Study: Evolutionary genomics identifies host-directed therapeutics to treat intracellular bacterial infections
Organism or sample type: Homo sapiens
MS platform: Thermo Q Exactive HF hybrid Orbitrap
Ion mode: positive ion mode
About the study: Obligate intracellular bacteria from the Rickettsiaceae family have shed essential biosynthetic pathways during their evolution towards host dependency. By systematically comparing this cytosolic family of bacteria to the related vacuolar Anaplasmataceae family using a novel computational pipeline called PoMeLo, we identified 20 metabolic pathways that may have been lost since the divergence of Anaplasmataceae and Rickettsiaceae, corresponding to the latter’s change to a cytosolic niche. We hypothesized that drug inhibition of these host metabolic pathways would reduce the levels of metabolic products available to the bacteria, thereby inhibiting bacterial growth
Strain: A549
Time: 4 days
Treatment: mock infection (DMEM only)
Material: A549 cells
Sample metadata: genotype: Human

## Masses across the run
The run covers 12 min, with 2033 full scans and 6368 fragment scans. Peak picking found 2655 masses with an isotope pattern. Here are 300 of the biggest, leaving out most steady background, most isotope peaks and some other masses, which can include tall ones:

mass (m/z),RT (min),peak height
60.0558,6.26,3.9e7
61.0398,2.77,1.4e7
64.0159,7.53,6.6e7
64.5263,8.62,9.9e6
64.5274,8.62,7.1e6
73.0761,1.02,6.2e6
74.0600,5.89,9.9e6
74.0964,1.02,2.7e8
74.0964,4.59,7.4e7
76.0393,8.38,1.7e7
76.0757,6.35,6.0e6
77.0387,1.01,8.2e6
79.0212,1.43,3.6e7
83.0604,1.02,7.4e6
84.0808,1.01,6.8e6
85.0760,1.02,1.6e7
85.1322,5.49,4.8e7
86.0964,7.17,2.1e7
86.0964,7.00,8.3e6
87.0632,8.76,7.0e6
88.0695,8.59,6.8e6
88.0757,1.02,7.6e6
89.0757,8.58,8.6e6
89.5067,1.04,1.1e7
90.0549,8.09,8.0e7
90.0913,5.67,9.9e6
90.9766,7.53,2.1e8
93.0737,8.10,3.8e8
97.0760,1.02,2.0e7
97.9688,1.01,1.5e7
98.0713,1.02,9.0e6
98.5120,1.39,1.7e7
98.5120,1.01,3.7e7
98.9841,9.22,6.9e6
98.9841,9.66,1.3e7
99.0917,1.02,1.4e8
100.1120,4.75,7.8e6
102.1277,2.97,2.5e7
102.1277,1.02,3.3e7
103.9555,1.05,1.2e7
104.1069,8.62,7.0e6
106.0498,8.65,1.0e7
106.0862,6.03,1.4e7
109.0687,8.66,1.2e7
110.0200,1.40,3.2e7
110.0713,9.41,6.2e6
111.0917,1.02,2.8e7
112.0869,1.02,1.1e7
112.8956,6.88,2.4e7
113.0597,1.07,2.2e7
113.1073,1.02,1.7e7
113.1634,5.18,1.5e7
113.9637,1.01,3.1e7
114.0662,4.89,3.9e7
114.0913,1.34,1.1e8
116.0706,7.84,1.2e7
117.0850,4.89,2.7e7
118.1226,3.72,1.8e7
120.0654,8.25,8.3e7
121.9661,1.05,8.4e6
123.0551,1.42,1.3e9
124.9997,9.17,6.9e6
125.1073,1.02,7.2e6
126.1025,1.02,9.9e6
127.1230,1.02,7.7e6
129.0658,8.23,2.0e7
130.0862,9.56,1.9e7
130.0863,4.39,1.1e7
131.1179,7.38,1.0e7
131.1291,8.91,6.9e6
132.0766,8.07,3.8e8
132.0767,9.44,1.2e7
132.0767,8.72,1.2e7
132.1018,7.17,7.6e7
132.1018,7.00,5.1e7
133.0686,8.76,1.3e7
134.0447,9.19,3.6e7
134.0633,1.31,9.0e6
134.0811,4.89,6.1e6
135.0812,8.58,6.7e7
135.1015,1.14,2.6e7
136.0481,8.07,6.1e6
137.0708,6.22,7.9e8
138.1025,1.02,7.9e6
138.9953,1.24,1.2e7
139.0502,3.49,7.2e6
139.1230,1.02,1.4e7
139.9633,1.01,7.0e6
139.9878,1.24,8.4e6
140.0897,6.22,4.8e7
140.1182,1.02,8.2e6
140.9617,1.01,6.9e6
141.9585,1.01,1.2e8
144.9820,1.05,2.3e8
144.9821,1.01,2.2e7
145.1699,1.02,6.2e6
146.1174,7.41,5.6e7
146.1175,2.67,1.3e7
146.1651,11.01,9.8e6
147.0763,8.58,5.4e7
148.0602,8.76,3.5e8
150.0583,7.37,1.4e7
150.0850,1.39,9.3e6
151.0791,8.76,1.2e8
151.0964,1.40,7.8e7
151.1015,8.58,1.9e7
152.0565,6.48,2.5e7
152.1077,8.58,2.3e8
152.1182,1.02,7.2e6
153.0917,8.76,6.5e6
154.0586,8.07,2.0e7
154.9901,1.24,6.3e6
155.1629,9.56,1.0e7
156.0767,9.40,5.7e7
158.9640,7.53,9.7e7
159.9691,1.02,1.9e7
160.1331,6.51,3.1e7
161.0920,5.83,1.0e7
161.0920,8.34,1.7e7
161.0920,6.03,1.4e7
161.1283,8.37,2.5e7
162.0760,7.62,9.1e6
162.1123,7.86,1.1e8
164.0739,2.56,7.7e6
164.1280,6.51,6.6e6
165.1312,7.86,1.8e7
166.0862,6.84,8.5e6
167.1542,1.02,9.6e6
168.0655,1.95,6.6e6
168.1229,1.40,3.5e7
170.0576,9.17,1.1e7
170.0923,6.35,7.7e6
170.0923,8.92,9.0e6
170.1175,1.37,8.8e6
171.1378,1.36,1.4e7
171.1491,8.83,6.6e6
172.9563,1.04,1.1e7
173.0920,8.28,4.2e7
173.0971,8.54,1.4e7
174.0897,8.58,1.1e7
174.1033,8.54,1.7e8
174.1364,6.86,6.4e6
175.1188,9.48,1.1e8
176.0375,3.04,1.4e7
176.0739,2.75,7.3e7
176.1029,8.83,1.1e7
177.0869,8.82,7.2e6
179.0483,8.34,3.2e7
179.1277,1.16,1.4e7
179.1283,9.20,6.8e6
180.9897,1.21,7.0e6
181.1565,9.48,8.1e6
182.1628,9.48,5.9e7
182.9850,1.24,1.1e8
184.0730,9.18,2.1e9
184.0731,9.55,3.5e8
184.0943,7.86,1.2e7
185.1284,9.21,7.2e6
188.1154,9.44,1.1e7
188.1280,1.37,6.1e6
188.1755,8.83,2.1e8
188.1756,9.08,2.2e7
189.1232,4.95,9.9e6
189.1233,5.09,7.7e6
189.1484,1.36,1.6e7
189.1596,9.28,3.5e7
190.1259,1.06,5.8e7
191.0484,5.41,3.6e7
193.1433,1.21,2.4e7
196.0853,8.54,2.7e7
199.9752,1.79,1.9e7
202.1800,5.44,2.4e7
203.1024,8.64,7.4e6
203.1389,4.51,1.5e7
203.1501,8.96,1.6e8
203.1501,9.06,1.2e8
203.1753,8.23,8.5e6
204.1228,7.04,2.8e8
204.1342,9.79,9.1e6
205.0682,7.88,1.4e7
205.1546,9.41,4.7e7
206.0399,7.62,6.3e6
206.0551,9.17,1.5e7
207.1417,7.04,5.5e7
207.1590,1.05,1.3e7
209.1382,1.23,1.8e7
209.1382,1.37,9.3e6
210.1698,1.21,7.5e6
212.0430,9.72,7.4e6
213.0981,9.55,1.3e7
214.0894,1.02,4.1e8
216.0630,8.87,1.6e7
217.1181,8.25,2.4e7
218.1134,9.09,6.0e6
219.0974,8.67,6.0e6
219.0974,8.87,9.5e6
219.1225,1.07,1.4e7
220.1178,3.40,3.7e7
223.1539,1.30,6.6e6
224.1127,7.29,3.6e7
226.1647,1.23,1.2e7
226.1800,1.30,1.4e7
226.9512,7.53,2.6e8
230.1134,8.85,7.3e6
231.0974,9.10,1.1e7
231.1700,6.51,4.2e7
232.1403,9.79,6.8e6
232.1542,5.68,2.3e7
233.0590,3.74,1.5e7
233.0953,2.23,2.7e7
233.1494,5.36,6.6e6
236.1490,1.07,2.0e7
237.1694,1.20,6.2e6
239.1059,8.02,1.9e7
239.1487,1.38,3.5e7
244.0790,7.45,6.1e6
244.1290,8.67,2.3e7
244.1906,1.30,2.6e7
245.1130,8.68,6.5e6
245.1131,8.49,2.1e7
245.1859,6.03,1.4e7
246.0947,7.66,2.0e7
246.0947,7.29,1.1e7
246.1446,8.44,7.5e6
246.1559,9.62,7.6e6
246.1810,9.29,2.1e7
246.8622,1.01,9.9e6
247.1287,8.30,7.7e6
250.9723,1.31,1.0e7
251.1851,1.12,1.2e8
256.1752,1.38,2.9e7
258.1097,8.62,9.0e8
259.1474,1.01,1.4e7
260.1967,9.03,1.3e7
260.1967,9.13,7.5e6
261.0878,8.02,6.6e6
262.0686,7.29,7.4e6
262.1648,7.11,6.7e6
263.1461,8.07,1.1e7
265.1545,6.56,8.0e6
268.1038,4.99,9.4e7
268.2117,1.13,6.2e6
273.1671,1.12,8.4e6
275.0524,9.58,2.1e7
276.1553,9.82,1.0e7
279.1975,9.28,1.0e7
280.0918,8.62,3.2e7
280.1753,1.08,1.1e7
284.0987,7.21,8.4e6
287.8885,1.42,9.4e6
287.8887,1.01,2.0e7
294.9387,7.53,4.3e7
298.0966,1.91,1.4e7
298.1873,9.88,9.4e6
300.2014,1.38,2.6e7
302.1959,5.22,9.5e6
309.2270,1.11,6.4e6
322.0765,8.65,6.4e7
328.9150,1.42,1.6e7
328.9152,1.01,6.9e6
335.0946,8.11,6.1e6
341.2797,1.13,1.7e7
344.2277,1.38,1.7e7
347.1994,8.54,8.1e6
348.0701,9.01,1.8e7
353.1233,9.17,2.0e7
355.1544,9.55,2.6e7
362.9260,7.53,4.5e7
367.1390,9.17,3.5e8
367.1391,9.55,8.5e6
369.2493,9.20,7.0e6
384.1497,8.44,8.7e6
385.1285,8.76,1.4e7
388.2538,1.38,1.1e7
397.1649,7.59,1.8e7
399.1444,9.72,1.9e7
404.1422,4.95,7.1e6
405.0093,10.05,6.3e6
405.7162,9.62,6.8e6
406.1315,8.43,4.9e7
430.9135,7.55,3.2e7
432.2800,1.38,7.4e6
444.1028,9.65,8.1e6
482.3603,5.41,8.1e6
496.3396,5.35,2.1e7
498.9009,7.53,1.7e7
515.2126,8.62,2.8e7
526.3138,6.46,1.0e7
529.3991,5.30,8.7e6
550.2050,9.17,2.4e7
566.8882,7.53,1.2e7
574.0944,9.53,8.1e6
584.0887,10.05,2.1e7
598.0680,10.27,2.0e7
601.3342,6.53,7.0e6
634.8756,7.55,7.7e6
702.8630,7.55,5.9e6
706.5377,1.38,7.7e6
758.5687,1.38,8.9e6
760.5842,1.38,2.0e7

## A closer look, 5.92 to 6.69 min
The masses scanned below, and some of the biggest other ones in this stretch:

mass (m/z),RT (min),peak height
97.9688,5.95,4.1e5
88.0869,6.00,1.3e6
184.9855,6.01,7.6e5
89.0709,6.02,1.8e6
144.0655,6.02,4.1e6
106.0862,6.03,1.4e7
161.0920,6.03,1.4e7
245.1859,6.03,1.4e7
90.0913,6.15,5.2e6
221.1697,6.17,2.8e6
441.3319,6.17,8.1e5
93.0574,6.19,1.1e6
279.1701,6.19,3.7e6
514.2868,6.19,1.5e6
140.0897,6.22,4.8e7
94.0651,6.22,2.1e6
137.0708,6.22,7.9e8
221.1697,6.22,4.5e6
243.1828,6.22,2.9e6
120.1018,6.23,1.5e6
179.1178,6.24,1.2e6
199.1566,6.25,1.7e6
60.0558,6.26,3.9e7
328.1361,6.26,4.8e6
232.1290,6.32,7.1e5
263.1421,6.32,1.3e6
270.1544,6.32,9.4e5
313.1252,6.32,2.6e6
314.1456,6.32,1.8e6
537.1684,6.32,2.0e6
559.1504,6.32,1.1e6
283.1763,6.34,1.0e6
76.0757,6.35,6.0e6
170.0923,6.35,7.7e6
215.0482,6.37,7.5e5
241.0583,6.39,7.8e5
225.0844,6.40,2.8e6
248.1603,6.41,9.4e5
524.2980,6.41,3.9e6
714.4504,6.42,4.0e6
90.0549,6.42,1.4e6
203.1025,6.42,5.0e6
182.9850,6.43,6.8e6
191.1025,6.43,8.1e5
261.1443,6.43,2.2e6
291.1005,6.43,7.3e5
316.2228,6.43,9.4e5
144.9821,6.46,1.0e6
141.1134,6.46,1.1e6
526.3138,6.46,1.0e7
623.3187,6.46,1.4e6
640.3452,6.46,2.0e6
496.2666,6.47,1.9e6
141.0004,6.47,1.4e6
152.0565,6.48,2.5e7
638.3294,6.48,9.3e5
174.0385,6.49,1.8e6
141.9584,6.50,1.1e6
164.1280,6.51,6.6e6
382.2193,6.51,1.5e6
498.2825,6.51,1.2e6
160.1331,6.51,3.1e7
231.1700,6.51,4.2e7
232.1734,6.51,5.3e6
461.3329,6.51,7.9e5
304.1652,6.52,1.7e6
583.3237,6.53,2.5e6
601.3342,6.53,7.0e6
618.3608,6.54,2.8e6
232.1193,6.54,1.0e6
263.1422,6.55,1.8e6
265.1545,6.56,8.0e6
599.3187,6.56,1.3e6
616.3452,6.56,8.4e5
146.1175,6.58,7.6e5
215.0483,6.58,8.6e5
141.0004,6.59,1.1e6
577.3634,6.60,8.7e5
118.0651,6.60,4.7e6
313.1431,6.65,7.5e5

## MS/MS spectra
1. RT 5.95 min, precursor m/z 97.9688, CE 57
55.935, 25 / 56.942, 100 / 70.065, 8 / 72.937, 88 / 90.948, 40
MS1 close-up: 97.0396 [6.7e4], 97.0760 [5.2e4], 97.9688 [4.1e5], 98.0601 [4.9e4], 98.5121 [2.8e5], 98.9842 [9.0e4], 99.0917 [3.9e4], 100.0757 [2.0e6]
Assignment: Reads as inorganic or metal-containing ion.

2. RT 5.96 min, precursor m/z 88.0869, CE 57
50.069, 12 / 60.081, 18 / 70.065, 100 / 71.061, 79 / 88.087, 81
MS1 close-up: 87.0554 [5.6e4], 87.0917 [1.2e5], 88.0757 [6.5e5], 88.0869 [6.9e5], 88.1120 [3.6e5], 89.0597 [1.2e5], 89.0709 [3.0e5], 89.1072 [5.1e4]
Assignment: Likely formula C3H9N3 ([M+H]+, ion C3H10N3+). The spectrum may be mixed.

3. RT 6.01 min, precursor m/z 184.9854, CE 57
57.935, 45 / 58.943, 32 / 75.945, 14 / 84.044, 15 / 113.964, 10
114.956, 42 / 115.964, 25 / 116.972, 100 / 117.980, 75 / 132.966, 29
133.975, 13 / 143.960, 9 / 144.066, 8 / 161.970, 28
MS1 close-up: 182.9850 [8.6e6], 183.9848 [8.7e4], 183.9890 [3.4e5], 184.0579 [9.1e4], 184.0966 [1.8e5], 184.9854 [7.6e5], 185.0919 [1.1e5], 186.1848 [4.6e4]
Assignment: Reads as inorganic or metal-containing ion.

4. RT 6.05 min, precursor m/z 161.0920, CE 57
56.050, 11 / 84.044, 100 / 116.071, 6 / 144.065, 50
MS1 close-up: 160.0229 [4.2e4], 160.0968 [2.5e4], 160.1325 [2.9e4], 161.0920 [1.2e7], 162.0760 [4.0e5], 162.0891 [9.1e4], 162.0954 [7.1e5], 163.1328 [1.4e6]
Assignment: [M+H]+ of C6H12N2O3; best candidate, uncertain: Methyl 2,5-diamino-5-oxopentanoate, COC(=O)C(N)CCC(N)=O. Likely class: Carboxylic acids and derivatives.
Candidates for C6H12N2O3 [M+H]+, with the chance of each:
Methyl 2,5-diamino-5-oxopentanoate, COC(=O)C(N)CCC(N)=O: 0.64
not listed: 0.36
Assigned peaks:
m/z 144.065 C6H10NO3+ loss of NH3
m/z 116.071 C5H10NO2+ loss of CH3NO
m/z 84.044 C4H6NO+ loss of C2H7NO2
m/z 56.050 C3H6N+

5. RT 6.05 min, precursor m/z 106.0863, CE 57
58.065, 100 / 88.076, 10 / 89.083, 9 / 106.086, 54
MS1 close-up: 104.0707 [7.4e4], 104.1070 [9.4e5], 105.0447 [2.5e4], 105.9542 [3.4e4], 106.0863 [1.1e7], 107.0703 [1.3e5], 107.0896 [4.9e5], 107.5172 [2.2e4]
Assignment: Likely formula C4H11NO2 ([M+H]+, ion C4H12NO2+).
Candidates for C4H11NO2 [M+H]+, with the chance of each:
2-hydroxy-N,N-dimethylethanamine oxide, C[N+](C)([O-])CCO: 0.49
not listed: 0.51
Assigned peaks:
m/z 106.086 precursor
m/z 88.076 C4H10NO+ loss of H2O
m/z 58.065 C3H8N+ loss of CH4O2

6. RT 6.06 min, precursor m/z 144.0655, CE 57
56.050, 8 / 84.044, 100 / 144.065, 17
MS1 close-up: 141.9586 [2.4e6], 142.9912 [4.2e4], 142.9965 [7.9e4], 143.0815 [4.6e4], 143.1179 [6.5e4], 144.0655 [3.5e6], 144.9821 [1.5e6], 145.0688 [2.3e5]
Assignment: Elutes with scan 4, and together they fit one molecule, C6H12N2O3, as [M+H]+ there and [M+H-NH3]+ here. The ion is then C6H10NO3+.
Assigned peaks:
m/z 144.065 precursor
m/z 84.044 C4H6NO+ loss of C2H4O2
m/z 56.050 C3H6N+ loss of C3H4O3

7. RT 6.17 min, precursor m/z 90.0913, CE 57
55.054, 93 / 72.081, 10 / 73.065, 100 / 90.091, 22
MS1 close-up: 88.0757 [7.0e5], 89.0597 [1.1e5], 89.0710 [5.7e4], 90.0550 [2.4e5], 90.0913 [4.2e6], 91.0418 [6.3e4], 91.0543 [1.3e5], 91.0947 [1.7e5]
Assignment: The ion is C4H12NO+.
Candidates for C4H11NO [M+H]+, with the chance of each:
4-Amino-1-butanol, NCCCCO: 0.12
not listed: 0.88
Assigned peaks:
m/z 90.091 precursor
m/z 73.065 C4H9O+ loss of NH3
m/z 72.081 C4H10N+ loss of H2O
m/z 55.054 C4H7+ loss of H2O + NH3

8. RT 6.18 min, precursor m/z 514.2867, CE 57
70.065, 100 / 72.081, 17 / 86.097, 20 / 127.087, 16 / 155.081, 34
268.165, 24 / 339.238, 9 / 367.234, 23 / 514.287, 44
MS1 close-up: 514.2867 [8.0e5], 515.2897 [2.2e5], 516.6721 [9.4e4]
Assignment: Likely formula C23H39N5O8 ([M+H]+, ion C23H40N5O8+). Likely class: Polypeptides.
Assigned peaks:
m/z 514.287 precursor
m/z 367.234 C18H31N4O4+
m/z 268.165 C13H22N3O3+
m/z 155.081 C7H11N2O2+
m/z 127.087 C6H11N2O+
m/z 86.097 C5H12N+
m/z 72.081 C4H10N+
m/z 70.065 C4H8N+

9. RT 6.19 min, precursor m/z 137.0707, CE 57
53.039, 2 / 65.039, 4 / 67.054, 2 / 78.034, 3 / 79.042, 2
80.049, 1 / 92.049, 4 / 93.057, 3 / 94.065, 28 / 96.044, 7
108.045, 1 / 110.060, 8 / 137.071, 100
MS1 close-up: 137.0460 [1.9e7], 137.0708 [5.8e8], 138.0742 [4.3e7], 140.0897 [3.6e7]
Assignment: 1-Methylnicotinamide, C7H9N2O, [M]+, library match (level 2). SMILES C[n+]1cccc(C(N)=O)c1. Compound class: Pyridines and derivatives.
Assigned peaks:
m/z 137.071 precursor
m/z 110.060 C6H8NO+ loss of HCN
m/z 108.045 C6H6NO+ loss of CH3N
m/z 96.044 C5H6NO+ loss of C2H3N
m/z 94.065 C6H8N+ loss of HNCO
m/z 93.057 C6H7N+•
m/z 92.049 C6H6N+ loss of CH3NO
m/z 80.049 C5H6N+ loss of C2H3NO
m/z 78.034 C5H4N+ loss of C2H5NO
m/z 67.054 C5H7+ loss of C2H2N2O
m/z 65.039 C5H5+ loss of C2H4N2O
m/z 53.039 C4H5+ loss of C3H4N2O

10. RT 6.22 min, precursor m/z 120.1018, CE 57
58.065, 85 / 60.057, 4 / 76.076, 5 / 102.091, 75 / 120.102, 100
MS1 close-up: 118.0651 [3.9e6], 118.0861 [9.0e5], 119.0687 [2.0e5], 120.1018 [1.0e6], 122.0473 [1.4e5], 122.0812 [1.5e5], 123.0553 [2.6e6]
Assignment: Likely formula C5H13NO2 ([M+H]+, ion C5H14NO2+). Likely class: Organonitrogen compounds.
Candidates for C5H13NO2 [M+H]+, with the chance of each:
Methyldiethanolamine, CN(CCO)CCO: 0.55
not listed: 0.45
Assigned peaks:
m/z 120.102 precursor
m/z 102.091 C5H12NO+ loss of H2O
m/z 76.076 C3H10NO+ loss of C2H4O
m/z 58.065 C3H8N+ loss of C2H6O2

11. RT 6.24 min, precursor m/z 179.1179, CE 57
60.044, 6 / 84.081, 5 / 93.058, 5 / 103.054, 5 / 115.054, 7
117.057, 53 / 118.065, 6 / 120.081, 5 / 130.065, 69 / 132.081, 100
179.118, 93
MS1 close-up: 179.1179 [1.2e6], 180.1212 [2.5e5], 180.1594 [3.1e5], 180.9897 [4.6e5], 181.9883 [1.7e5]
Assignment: The ion is C10H15N2O+. Likely class: Pyridines and derivatives.
Assigned peaks:
m/z 179.118 precursor
m/z 132.081 C9H10N+ loss of CH5NO
m/z 130.065 C9H8N+
m/z 120.081 C8H10N+ loss of C2H5NO
m/z 118.065 C8H8N+ loss of C2H7NO
m/z 117.057 C8H7N+•
m/z 115.054 C9H7+
m/z 103.054 C8H7+ loss of C2H8N2O
m/z 84.081 C5H10N+ loss of C5H5NO
m/z 60.044 C2H6NO+

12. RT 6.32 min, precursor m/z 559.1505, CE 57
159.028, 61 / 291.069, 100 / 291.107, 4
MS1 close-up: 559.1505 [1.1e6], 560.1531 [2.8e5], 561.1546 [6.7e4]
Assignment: [2M+Na]+ of C10H12N4O5; a weak lead is Inosine, O=c1nc[nH]c2c1ncn2C1OC(CO)C(O)C1O or something close to it. This ion alone may not settle the call.
Assigned peaks:
m/z 159.028 C5H4N4NaO+

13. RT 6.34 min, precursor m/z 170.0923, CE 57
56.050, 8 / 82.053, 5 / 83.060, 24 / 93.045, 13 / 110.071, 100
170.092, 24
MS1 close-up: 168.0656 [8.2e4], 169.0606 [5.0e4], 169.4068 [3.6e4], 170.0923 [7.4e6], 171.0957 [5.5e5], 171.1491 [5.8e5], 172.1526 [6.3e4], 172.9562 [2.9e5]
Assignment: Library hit: Histidine methyl ester; C7H11N3O2; [M+H]+; COC(=O)C(N)Cc1cnc[nH]1. Stereochemistry is not determined. (Carboxylic acids and derivatives).
Assigned peaks:
m/z 170.092 precursor
m/z 110.071 C5H8N3+ histidine immonium
m/z 93.045 C5H5N2+ loss of C2H7NO2
m/z 83.060 C4H7N2+ loss of C3H5NO2
m/z 56.050 C3H6N+

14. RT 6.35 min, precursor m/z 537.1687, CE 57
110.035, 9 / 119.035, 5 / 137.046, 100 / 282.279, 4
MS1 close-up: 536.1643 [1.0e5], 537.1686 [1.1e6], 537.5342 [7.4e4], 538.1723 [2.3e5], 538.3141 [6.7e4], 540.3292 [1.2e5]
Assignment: Elutes with scan 12, and the two masses fit one molecule, C10H12N4O5, as [2M+Na]+ there and [2M+H]+ here. The ion is then C20H25N8O10+.
Assigned peaks:
m/z 137.046 C5H5N4O+
m/z 119.035 C5H3N4+
m/z 110.035 C4H4N3O+

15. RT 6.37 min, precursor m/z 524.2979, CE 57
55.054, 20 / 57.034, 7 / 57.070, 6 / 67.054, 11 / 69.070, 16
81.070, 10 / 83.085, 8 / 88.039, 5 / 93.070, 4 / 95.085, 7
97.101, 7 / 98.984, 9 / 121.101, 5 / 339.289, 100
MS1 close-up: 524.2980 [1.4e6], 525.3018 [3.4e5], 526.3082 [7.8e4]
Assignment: The ion is C24H47NO9P+. Likely class: Glycerophospholipids.
Assigned peaks:
m/z 339.289 C21H39O3+
m/z 121.101 C9H13+
m/z 98.984 H4O4P+
m/z 97.101 C7H13+
m/z 95.085 C7H11+
m/z 93.070 C7H9+
m/z 88.039 C3H6NO2+
m/z 83.085 C6H11+
m/z 81.070 C6H9+
m/z 69.070 C5H9+
m/z 67.054 C5H7+
m/z 57.070 C4H9+
m/z 57.034 C3H5O+
m/z 55.054 C4H7+

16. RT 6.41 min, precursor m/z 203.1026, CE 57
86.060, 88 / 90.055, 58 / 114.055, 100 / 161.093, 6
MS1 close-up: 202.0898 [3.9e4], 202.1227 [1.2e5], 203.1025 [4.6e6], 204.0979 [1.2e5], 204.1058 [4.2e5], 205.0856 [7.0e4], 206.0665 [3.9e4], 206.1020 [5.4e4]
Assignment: The ion is C8H15N2O4+. Likely class: Carboxylic acids and derivatives.
Assigned peaks:
m/z 161.093 C6H13N2O3+ loss of C2H2O
m/z 114.055 C5H8NO2+ loss of C3H7NO2
m/z 90.055 C3H8NO2+
m/z 86.060 C4H8NO+

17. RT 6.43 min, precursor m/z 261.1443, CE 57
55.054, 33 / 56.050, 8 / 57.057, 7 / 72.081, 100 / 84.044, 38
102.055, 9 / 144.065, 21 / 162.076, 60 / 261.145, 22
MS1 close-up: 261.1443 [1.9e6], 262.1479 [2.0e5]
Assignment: The ion is C11H21N2O5+. Likely class: Carboxylic acids and derivatives.
Assigned peaks:
m/z 261.145 precursor
m/z 162.076 C6H12NO4+ loss of C5H9NO
m/z 144.065 C6H10NO3+
m/z 102.055 C4H8NO2+
m/z 84.044 C4H6NO+
m/z 72.081 C4H10N+
m/z 56.050 C3H6N+
m/z 55.054 C4H7+

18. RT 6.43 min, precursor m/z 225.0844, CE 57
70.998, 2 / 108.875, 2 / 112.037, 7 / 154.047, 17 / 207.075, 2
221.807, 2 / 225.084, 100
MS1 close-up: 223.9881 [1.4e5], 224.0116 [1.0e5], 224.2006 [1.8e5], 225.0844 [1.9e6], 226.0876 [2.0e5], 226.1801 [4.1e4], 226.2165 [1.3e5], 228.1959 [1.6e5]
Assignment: Comes out with scan 16, and the two masses fit one molecule, C8H14N2O4, as [M+H]+ there and [M+Na]+ here. The ion is then C8H14N2NaO4+.
Candidates for C8H14N2O4 [M+Na]+, with the chance of each:
Hydroxyprolyl-Alanine, CC(NC(=O)C1CC(O)CN1)C(=O)O: 0.13
2-[[(2S)-2-acetamidopropanoyl]amino]propanoic acid, CC(=O)NC(C)C(=O)NC(C)C(=O)O: 0.12
not listed: 0.75
Assigned peaks:
m/z 225.084 precursor
m/z 207.075 C8H12N2NaO3+ loss of H2O
m/z 154.047 C5H9NNaO3+ loss of C3H5NO
m/z 112.037 C3H7NNaO2+

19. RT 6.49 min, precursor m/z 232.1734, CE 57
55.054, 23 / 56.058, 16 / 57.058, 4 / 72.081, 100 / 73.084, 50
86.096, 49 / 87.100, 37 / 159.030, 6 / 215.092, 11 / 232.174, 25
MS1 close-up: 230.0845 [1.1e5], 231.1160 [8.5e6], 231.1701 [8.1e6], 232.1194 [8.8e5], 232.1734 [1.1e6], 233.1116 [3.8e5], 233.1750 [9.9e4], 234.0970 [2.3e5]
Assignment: [M+H]+ of C11H22N2O3; a weak lead is ValylIsoleucine, CCC(C)C(NC(=O)C(N)C(C)C)C(=O)O or something close to it. Likely class: Carboxylic acids and derivatives. The selected precursor is its M+1 isotope peak.

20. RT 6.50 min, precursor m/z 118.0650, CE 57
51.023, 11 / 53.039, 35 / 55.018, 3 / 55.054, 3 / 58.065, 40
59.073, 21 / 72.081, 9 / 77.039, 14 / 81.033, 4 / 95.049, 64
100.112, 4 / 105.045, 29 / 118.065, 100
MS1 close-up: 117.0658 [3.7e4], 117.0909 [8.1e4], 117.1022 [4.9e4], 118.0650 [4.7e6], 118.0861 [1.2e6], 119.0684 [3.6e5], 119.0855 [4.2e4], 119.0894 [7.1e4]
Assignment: The ion is C8H8N+.

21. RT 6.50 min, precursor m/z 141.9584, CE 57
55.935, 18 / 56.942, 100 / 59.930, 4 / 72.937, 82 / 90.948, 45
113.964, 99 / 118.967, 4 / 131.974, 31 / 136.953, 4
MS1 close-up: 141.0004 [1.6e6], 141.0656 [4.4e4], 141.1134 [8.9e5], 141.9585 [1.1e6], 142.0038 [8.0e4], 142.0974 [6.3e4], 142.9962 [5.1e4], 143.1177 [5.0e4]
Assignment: Reads as inorganic or metal-containing ion.

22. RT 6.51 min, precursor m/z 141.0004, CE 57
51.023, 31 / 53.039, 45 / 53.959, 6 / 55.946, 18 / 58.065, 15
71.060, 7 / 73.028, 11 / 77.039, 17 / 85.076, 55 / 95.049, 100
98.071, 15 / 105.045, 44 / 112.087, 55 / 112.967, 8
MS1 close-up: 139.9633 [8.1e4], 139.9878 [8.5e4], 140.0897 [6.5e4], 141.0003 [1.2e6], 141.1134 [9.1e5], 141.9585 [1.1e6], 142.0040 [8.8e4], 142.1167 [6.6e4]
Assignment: The ion is C6H5O2S+. Much of the strong signal is not assigned to this ion.

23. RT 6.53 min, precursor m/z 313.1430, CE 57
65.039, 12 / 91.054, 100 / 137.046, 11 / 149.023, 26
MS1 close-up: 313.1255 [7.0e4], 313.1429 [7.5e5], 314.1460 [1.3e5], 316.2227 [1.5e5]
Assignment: [M+H]+ of C19H20O4; probably Benzyl butyl phthalate, CCCCOC(=O)c1ccccc1C(=O)OCc1ccccc1 or a near isomer. Likely class: Benzene and substituted derivatives.
Assigned peaks:
m/z 149.023 C8H5O3+
m/z 91.054 C7H7+
m/z 65.039 C5H5+

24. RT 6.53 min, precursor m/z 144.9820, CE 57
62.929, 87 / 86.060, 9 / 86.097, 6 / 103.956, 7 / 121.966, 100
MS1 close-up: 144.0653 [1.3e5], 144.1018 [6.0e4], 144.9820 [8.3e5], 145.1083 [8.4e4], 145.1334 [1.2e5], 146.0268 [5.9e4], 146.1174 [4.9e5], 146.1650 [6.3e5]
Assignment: Reads as inorganic or metal-containing ion.

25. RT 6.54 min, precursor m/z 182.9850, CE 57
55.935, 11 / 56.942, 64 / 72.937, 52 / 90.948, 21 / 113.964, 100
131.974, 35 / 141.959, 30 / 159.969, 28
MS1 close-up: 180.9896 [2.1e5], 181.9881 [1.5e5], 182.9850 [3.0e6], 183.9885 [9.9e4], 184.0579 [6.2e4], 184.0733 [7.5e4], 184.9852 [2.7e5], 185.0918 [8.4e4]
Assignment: Reads as inorganic or metal-containing ion.

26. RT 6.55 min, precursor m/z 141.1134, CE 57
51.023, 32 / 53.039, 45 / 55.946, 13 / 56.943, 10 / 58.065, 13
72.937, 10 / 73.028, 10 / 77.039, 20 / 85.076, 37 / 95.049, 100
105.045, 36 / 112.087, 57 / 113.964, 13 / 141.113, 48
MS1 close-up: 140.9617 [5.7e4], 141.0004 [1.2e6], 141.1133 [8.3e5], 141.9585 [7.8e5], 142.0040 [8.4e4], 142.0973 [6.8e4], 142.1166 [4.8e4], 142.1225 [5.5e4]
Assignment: [M+H]+ of C6H12N4; best candidate, uncertain: Methenamine, C1N2CN3CN1CN(C2)C3. Likely class: Diazinanes. The spectrum may be mixed.
Candidates for C6H12N4 [M+H]+, with the chance of each:
Methenamine, C1N2CN3CN1CN(C2)C3: 0.60
1,3,5,7-tetrazatricyclo[5.1.1.13,5]decane, C1N2CN1CN1CN(C1)C2: 0.16
1,2,3,4,5,6,7,8-octahydropyrazino[2,3-b]pyrazine, C1CNC2=C(N1)NCCN2: 0.04
not listed: 0.20
Assigned peaks:
m/z 141.113 precursor
m/z 112.087 C5H10N3+ loss of CH3N
m/z 85.076 C4H9N2+ loss of C2H4N2
m/z 58.065 C3H8N+ loss of C3H5N3
m/z 53.039 C4H5+ loss of C2H8N4
m/z 51.023 C4H3+ loss of C2H10N4

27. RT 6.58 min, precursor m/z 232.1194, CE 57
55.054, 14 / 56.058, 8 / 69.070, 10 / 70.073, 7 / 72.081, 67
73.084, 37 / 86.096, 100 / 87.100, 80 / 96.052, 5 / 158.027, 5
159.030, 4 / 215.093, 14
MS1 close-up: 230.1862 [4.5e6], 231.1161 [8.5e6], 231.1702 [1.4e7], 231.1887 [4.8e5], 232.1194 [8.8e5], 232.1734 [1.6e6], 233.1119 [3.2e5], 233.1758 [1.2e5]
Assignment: The ion is C10H19N2O2S+. The selected precursor is its M+1 isotope peak. The spectrum may be mixed.

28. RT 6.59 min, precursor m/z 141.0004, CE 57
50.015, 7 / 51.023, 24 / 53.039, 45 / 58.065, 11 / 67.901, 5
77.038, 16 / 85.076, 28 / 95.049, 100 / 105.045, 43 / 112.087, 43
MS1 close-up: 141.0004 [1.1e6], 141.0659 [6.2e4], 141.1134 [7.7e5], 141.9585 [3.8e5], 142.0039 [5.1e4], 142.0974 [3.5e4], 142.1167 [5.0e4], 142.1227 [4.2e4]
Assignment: The ion is C6H5O2S+. May be an in-source fragment. Much of the strong signal is not assigned to this ion.

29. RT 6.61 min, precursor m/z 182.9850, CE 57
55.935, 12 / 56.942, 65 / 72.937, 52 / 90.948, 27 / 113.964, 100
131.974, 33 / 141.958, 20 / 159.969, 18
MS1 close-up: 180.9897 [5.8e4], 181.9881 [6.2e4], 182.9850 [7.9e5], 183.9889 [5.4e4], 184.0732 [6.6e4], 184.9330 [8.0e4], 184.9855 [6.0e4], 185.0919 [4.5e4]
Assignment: Reads as inorganic or metal-containing ion.

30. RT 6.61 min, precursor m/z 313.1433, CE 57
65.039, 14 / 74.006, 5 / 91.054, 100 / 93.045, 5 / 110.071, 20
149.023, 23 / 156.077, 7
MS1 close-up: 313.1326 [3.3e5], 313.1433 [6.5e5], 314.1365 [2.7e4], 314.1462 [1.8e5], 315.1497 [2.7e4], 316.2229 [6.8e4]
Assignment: [M+H]+ of C19H20O4; probably Benzyl butyl phthalate, CCCCOC(=O)c1ccccc1C(=O)OCc1ccccc1 or a near isomer. Likely class: Benzene and substituted derivatives.
Assigned peaks:
m/z 149.023 C8H5O3+
m/z 91.054 C7H7+
m/z 65.039 C5H5+

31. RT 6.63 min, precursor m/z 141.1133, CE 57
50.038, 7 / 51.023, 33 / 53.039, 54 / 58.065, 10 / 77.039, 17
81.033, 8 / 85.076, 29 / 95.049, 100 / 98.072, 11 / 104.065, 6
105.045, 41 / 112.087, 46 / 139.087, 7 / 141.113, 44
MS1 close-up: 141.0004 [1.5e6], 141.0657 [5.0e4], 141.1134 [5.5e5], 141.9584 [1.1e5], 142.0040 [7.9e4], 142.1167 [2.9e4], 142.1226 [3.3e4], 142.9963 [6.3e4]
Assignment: [M+H]+ of C6H12N4; best candidate, uncertain: Methenamine, C1N2CN3CN1CN(C2)C3. Likely class: Diazinanes. The spectrum may be mixed.
Candidates for C6H12N4 [M+H]+, with the chance of each:
Methenamine, C1N2CN3CN1CN(C2)C3: 0.60
1,3,5,7-tetrazatricyclo[5.1.1.13,5]decane, C1N2CN1CN1CN(C1)C2: 0.16
1,2,3,4,5,6,7,8-octahydropyrazino[2,3-b]pyrazine, C1CNC2=C(N1)NCCN2: 0.04
not listed: 0.20
Assigned peaks:
m/z 141.113 precursor
m/z 112.087 C5H10N3+ loss of CH3N
m/z 98.072 C4H8N3+ loss of C2H5N
m/z 85.076 C4H9N2+ loss of C2H4N2
m/z 58.065 C3H8N+ loss of C3H5N3
m/z 53.039 C4H5+ loss of C2H8N4
m/z 51.023 C4H3+ loss of C2H10N4

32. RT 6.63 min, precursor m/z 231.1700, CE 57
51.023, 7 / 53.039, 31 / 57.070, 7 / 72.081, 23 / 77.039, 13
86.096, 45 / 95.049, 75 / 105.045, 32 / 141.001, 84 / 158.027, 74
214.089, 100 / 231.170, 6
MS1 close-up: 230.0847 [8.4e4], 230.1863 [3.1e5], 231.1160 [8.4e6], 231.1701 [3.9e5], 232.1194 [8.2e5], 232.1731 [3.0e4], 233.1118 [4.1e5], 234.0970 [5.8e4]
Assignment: Likely formula C11H22N2O3 ([M+H]+, ion C11H23N2O3+). Much of the strong signal is not assigned to this ion. The spectrum may be mixed.

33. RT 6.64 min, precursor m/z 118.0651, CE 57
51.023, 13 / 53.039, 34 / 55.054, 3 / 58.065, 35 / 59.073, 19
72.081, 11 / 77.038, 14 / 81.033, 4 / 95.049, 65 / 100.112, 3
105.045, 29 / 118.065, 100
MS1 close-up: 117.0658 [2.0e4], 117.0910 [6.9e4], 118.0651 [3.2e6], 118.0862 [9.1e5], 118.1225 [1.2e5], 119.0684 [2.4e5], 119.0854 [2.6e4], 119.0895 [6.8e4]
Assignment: The ion is C8H8N+.

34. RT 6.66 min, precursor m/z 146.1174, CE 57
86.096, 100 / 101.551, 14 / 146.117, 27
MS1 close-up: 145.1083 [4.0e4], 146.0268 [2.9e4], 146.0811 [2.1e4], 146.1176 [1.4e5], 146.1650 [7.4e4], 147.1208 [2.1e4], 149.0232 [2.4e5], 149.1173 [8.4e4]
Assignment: The ion is C7H16NO2+. Likely class: Carboxylic acids and derivatives. A better scan would help confirm this.
Assigned peaks:
m/z 146.117 precursor
m/z 86.096 C5H12N+ loss of C2H4O2

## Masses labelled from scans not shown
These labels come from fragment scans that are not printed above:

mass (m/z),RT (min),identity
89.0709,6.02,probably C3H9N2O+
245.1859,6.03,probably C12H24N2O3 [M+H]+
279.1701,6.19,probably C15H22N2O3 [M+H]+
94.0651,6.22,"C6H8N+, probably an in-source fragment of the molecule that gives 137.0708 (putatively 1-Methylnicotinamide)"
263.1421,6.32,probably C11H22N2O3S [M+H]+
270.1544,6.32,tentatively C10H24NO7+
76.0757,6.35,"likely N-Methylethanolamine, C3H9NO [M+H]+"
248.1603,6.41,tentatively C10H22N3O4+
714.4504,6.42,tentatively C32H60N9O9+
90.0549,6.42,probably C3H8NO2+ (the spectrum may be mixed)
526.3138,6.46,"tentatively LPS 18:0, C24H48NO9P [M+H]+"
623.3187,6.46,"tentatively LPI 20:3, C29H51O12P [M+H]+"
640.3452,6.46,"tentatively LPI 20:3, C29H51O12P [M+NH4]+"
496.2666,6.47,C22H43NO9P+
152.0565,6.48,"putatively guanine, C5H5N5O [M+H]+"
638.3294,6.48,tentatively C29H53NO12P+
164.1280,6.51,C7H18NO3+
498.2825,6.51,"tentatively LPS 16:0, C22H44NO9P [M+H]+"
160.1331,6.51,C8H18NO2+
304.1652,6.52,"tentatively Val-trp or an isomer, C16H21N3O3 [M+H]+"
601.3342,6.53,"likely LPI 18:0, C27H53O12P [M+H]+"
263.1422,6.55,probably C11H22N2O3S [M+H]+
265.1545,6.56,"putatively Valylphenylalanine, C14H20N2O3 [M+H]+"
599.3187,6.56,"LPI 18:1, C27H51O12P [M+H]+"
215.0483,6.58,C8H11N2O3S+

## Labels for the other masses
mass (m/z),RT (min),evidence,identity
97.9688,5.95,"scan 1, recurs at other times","probably an inorganic or metal-containing ion (perhaps background, or a peak's tail)"
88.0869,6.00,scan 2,probably C3H9N3 [M+H]+ (the spectrum may be mixed)
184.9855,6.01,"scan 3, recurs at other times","probably an inorganic or metal-containing ion (perhaps background, or a peak's tail)"
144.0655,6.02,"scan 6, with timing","probably [M+H-NH3]+ of the molecule that gives 161.0920 (tentatively Methyl 2,5-diamino-5-oxopentanoate)"
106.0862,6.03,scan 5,probably C4H11NO2 [M+H]+
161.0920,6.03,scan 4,"tentatively Methyl 2,5-diamino-5-oxopentanoate, C6H12N2O3 [M+H]+"
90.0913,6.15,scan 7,C4H12NO+
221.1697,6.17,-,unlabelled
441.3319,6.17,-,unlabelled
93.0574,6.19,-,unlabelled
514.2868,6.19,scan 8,probably C23H39N5O8 [M+H]+
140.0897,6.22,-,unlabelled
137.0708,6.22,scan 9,"putatively 1-Methylnicotinamide, C7H9N2O [M]+"
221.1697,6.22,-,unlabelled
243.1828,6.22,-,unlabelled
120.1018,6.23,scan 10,probably C5H13NO2 [M+H]+
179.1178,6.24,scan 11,C10H15N2O+
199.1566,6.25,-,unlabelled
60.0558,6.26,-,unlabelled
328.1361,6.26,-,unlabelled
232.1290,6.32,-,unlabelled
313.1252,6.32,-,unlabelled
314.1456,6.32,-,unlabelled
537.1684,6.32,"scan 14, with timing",probably [2M+H]+ of the molecule that gives 559.1504 (tentatively Inosine or an isomer)
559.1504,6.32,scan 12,"tentatively Inosine or an isomer, C10H12N4O5 [2M+Na]+"
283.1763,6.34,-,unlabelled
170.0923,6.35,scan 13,"putatively Histidine methyl ester, C7H11N3O2 [M+H]+"
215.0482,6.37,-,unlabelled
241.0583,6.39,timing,probably [M+K]+ of the molecule that gives 225.0844 (C8H14N2O4)
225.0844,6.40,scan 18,probably C8H14N2O4 [M+Na]+
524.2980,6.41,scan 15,C24H47NO9P+
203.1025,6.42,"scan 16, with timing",probably [M+H]+ of the molecule that gives 225.0844 (C8H14N2O4)
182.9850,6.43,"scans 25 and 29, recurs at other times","probably an inorganic or metal-containing ion (perhaps background, or a peak's tail)"
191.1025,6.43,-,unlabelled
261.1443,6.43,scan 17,C11H21N2O5+
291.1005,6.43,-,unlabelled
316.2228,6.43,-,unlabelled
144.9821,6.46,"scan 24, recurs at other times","probably an inorganic or metal-containing ion (perhaps background, or a peak's tail)"
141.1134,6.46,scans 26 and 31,"tentatively Methenamine, C6H12N4 [M+H]+ (the spectrum may be mixed), usually a lab contaminant"
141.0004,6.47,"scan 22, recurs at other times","probably C6H5O2S+ (the spectrum may be mixed) (perhaps background, or a peak's tail)"
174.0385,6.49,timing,probably [M+Na]+ of the molecule that gives 152.0565 (putatively guanine)
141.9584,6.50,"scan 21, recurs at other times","probably an inorganic or metal-containing ion (perhaps background, or a peak's tail)"
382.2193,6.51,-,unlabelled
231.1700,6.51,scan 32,probably C11H22N2O3 [M+H]+ (the spectrum may be mixed)
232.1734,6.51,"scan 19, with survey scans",probably an isotope peak of 231.1700
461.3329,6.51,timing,probably [2M+H]+ of the molecule that gives 231.1700 (C11H22N2O3)
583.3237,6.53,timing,probably [M+H-H2O]+ of the molecule that gives 601.3342 (likely LPI 18:0)
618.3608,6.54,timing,probably [M+NH4]+ of the molecule that gives 601.3342 (likely LPI 18:0)
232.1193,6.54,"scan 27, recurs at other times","perhaps an isotope peak of C10H19N2O2S+ (perhaps background, or a peak's tail)"
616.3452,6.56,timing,probably [M+NH4]+ of the molecule that gives 599.3187 (LPI 18:1)
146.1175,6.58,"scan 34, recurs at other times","probably C7H16NO2+ (perhaps background, or a peak's tail)"
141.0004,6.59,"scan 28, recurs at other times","probably C6H5O2S+ (the spectrum may be mixed) (perhaps background, or a peak's tail)"
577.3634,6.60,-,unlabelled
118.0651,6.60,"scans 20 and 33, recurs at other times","probably C8H8N+ (perhaps background, or a peak's tail)"
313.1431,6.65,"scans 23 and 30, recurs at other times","likely Benzyl butyl phthalate or an isomer, C19H20O4 [M+H]+, usually a lab contaminant (perhaps background, or a peak's tail)"

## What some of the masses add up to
- At 6.03 min, 2 masses probably come from one molecule, tentatively Methyl 2,5-diamino-5-oxopentanoate (C6H12N2O3): 161.0920 [M+H]+ and 144.0655 [M+H-NH3]+.
- At 6.22 min, 2 masses probably come from one molecule, putatively 1-Methylnicotinamide (C7H9N2O): 137.0708 [M]+ and 94.0651 fragment.
- At 6.32 min, 2 masses probably come from one molecule, tentatively Inosine or an isomer (C10H12N4O5): 559.1504 [2M+Na]+ and 537.1684 [2M+H]+.
- At 6.40 min, 3 masses probably come from one molecule, C8H14N2O4: 225.0844 [M+Na]+, 203.1025 [M+H]+ and 241.0583 [M+K]+.
- At 6.48 min, 2 masses probably come from one molecule, putatively guanine (C5H5N5O): 152.0565 [M+H]+ and 174.0385 [M+Na]+.
- At 6.51 min, 2 masses probably come from one molecule, C11H22N2O3: 231.1700 [M+H]+ and 461.3329 [2M+H]+.
- At 6.53 min, 3 masses probably come from one molecule, likely LPI 18:0 (C27H53O12P): 601.3342 [M+H]+, 618.3608 [M+NH4]+ and 583.3237 [M+H-H2O]+.
- At 6.56 min, 2 masses probably come from one molecule, LPI 18:1 (C27H51O12P): 599.3187 [M+H]+ and 616.3452 [M+NH4]+.